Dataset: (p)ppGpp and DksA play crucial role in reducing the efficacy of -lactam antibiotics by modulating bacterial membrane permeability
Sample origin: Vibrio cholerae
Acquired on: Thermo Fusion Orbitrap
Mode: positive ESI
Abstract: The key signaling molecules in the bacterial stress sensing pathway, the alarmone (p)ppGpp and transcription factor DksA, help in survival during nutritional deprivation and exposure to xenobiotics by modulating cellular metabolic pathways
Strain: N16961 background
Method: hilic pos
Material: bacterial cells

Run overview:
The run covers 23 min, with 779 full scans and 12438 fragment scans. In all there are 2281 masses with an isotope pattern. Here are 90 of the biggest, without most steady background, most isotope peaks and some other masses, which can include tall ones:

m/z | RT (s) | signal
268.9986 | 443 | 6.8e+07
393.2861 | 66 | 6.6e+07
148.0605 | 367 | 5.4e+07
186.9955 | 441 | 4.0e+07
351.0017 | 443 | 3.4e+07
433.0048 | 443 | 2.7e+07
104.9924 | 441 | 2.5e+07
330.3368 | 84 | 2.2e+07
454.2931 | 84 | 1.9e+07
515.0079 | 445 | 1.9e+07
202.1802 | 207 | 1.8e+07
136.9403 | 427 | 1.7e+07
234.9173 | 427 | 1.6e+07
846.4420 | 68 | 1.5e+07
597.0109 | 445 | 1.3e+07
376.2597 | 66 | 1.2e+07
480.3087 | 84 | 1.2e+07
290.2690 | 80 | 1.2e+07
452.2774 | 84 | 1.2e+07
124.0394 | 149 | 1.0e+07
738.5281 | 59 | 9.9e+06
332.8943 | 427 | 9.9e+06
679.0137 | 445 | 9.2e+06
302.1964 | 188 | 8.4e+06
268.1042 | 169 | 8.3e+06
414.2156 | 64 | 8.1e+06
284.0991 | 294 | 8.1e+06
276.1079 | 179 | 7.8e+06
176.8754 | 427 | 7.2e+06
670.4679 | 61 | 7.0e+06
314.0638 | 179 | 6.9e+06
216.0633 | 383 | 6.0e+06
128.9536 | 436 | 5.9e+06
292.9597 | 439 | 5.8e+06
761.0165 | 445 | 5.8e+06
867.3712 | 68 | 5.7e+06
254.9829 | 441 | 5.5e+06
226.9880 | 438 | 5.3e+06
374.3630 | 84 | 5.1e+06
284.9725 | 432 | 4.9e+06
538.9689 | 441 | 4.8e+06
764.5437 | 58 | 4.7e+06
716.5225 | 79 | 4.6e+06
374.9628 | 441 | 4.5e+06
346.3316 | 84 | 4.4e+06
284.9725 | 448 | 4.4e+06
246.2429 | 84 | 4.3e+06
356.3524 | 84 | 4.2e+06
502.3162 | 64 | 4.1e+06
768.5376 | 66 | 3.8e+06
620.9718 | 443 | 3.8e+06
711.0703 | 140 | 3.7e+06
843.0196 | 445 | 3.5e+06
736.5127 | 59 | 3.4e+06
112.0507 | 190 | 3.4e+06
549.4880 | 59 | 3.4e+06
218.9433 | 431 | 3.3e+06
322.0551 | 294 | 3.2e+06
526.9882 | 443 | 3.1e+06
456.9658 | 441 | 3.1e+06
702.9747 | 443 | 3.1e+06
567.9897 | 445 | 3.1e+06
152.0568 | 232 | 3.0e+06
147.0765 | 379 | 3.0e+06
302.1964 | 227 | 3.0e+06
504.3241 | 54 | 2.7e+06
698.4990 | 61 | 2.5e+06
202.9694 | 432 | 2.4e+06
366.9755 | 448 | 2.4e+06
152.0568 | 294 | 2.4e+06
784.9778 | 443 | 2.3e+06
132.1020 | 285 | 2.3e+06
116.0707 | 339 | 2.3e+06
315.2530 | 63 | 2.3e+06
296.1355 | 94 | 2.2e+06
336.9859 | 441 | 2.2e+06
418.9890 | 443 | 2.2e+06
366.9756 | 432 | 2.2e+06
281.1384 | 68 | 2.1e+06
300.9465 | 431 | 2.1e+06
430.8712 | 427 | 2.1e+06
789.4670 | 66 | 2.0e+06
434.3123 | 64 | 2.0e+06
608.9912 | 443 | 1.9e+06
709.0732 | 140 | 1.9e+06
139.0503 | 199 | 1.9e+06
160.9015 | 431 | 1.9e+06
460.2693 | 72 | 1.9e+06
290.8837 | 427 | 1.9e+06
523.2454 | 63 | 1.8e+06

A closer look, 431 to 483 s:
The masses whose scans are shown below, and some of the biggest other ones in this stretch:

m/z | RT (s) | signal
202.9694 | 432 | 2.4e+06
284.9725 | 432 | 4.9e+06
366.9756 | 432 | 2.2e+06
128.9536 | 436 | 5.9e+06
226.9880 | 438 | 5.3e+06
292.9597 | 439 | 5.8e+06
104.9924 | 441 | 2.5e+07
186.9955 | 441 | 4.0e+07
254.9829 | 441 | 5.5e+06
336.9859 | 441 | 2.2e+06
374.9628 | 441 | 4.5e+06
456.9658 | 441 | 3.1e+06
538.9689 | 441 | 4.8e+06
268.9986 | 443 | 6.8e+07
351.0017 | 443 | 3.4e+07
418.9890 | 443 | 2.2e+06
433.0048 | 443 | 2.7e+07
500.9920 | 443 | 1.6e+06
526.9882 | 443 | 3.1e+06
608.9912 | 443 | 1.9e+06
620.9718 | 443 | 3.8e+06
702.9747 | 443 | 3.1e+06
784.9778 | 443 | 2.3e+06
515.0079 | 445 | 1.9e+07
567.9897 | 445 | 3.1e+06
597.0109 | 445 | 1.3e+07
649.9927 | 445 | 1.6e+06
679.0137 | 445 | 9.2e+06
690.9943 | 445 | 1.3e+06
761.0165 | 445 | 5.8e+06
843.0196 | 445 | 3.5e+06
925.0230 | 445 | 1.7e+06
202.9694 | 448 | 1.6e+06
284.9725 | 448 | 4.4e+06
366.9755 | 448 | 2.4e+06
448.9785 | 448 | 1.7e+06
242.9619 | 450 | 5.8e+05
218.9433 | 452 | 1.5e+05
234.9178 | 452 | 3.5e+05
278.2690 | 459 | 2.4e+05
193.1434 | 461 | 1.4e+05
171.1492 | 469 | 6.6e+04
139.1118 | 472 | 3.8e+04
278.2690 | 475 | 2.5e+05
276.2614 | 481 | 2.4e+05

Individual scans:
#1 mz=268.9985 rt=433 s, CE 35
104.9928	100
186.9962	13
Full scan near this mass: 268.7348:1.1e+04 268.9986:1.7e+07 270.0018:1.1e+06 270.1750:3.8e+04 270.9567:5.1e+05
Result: Likely salt cluster ion: C6H9O6Na4+.

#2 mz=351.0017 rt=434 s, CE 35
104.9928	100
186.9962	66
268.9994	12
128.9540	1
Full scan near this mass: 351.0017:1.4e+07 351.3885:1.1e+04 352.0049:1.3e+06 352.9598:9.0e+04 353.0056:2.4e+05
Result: Likely salt cluster ion: C8H12O8Na5+.

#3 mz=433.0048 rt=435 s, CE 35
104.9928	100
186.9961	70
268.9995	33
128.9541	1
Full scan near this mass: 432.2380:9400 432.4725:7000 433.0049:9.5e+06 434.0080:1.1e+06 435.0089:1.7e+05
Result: Likely salt cluster ion: C10H15O10Na6+.

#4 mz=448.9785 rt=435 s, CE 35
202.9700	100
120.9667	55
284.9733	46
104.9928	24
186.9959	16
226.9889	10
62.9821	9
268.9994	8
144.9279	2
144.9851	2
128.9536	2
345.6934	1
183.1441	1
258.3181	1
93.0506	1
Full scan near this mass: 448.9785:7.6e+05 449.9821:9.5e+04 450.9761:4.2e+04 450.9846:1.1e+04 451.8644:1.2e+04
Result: Reads as inorganic or metal-containing ion.

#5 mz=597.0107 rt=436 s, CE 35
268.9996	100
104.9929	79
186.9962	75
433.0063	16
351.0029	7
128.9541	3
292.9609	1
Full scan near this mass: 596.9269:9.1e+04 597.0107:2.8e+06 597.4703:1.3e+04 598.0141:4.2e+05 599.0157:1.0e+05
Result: Likely salt cluster ion: C14H21O14Na8+.

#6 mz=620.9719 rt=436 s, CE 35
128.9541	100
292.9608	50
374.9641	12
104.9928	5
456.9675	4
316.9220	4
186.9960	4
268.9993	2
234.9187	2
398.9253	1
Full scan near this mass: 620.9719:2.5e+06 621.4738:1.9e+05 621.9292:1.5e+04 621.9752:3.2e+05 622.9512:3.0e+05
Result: Reads as inorganic or metal-containing ion.

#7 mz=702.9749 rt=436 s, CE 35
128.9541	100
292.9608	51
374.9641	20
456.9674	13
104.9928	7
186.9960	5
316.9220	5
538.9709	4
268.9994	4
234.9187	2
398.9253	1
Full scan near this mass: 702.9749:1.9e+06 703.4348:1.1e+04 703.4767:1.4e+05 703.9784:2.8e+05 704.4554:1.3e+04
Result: Likely salt cluster ion: C12H20N2O19Na9+.

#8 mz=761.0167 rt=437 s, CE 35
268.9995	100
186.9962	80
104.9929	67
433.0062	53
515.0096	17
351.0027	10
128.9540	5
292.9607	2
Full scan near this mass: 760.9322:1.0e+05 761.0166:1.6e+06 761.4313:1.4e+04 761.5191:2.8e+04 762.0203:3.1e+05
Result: Likely salt cluster ion: C18H27O18Na10+.

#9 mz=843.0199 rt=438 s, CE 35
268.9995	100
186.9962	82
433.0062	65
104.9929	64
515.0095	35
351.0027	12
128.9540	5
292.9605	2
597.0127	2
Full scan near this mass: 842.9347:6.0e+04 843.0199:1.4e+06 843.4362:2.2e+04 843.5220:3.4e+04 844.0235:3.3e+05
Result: Likely salt cluster ion: C20H30O20Na11+.

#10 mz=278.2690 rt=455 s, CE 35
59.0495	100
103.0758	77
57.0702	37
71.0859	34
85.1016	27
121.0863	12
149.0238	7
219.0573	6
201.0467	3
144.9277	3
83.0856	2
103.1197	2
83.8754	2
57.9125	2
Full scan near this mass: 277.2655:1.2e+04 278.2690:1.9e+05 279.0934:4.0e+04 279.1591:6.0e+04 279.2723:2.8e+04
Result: Tentatively 1-[2-(2-methoxyethoxy)ethoxy]decane, CCCCCCCCCCOCCOCCOC or a related isomer (C15H32O3, [M+NH4]+).
Annotated peaks:
  57.0702: C4H9+
  59.0495: C3H7O+
  71.0859: C5H11+
  85.1016: C6H13+
  103.0758: C5H11O2+
  121.0863: C5H13O3+

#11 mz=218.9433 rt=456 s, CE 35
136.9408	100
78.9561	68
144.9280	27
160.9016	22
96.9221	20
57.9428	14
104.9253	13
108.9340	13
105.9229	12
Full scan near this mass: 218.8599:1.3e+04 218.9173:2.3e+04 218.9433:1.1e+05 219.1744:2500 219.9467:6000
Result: Reads as inorganic or metal-containing ion.

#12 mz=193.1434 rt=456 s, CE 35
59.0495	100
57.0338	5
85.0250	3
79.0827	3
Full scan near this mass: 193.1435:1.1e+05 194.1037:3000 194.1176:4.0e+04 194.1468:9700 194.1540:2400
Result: Likely formula C9H20O4 ([M+H]+, ion C9H21O4+).
Annotated peaks:
  57.0338: C3H5O+
  59.0495: C3H7O+

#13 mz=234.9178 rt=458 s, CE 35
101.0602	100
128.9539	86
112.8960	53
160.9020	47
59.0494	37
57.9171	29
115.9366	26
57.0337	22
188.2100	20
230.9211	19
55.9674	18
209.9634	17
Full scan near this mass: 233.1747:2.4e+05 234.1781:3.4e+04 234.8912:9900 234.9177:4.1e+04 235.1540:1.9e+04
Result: Reads as inorganic or metal-containing ion. A better scan would help confirm this. The spectrum may be mixed.

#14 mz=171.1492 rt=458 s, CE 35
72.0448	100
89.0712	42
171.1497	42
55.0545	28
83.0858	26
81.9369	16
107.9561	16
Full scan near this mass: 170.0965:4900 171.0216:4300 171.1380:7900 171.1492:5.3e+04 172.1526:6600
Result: Likely formula C9H18N2O ([M+H]+, ion C9H19N2O+).
Annotated peaks:
  55.0545: C4H7+
  72.0448: C3H6NO+ (C6H13N lost)
  83.0858: C6H11+ (C3H8N2O lost)
  89.0712: C3H9N2O+ (C6H10 lost)
  171.1497: C9H19N2O+ (precursor)
Possible structures for C9H18N2O [M+H]+ (probability):
  3-Cyclohexyl-1,1-dimethylurea, CN(C)C(=O)NC1CCCCC1 0.14
  something else 0.86

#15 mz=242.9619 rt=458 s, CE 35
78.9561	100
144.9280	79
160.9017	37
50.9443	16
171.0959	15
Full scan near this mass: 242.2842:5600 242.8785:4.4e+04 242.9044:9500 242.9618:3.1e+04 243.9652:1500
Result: Reads as inorganic or metal-containing ion. The spectrum may be mixed.

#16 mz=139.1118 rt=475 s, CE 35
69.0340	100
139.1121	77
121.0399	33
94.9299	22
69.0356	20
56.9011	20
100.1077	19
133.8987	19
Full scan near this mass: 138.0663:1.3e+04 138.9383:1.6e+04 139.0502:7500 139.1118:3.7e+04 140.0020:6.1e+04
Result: The ion is C9H15O+. A better scan would help confirm this. The spectrum may be mixed.

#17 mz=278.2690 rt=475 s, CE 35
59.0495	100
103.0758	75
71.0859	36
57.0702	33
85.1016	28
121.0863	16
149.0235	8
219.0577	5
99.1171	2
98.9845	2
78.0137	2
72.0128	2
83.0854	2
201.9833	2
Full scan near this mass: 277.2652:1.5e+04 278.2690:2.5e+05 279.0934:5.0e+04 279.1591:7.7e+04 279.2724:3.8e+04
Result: Tentatively 1-[2-(2-methoxyethoxy)ethoxy]decane, CCCCCCCCCCOCCOCCOC or a related isomer (C15H32O3, [M+NH4]+).
Annotated peaks:
  57.0702: C4H9+
  59.0495: C3H7O+
  71.0859: C5H11+
  85.1016: C6H13+
  103.0758: C5H11O2+
  121.0863: C5H13O3+

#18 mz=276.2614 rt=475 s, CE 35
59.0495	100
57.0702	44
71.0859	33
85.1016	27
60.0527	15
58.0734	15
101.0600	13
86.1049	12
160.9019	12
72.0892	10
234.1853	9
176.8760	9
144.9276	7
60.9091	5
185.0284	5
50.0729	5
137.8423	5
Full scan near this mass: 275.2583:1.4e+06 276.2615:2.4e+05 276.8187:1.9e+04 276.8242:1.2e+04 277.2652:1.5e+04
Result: Likely formula C16H34O3 ([M+H]+, ion C16H35O3+). What was isolated is the M+1 isotope of that ion.

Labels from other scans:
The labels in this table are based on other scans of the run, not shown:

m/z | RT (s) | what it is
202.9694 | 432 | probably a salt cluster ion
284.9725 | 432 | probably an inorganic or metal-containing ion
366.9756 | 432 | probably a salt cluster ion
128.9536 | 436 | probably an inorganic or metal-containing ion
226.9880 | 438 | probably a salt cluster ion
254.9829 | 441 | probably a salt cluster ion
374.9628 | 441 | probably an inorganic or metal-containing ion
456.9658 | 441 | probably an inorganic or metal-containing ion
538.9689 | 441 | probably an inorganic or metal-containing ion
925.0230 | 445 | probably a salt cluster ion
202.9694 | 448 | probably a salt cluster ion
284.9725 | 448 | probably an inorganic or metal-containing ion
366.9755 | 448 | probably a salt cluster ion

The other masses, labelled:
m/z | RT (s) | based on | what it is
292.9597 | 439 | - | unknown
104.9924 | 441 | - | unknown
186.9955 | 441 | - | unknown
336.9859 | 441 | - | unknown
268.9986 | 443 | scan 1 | probably a salt cluster ion
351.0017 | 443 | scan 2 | probably a salt cluster ion
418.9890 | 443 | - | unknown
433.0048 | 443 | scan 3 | probably a salt cluster ion
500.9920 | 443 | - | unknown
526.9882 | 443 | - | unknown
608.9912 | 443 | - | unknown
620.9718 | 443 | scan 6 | probably an inorganic or metal-containing ion
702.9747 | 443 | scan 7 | probably a salt cluster ion
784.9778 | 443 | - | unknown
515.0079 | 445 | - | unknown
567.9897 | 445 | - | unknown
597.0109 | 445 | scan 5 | probably a salt cluster ion
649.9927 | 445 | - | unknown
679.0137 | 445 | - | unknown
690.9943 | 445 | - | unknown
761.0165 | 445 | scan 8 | probably a salt cluster ion
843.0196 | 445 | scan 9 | probably a salt cluster ion
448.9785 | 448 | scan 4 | probably an inorganic or metal-containing ion
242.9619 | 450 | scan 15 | probably an inorganic or metal-containing ion
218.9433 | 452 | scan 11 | probably an inorganic or metal-containing ion
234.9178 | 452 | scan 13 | probably an inorganic or metal-containing ion
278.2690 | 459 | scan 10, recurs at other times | tentatively 1-[2-(2-methoxyethoxy)ethoxy]decane or an isomer, C15H32O3 [M+NH4]+, usually a lab contaminant (perhaps background, or a peak's tail)
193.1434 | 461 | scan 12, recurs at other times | probably C9H20O4 [M+H]+ (perhaps background, or a peak's tail)
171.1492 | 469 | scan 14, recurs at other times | probably C9H18N2O [M+H]+ (perhaps background, or a peak's tail)
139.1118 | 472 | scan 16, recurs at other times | probably C9H15O+ (the spectrum may be mixed) (perhaps background, or a peak's tail)
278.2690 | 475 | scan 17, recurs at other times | tentatively 1-[2-(2-methoxyethoxy)ethoxy]decane or an isomer, C15H32O3 [M+NH4]+, usually a lab contaminant (perhaps background, or a peak's tail)
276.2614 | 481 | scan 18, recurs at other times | perhaps an isotope peak of C16H35O3+ (perhaps background, or a peak's tail)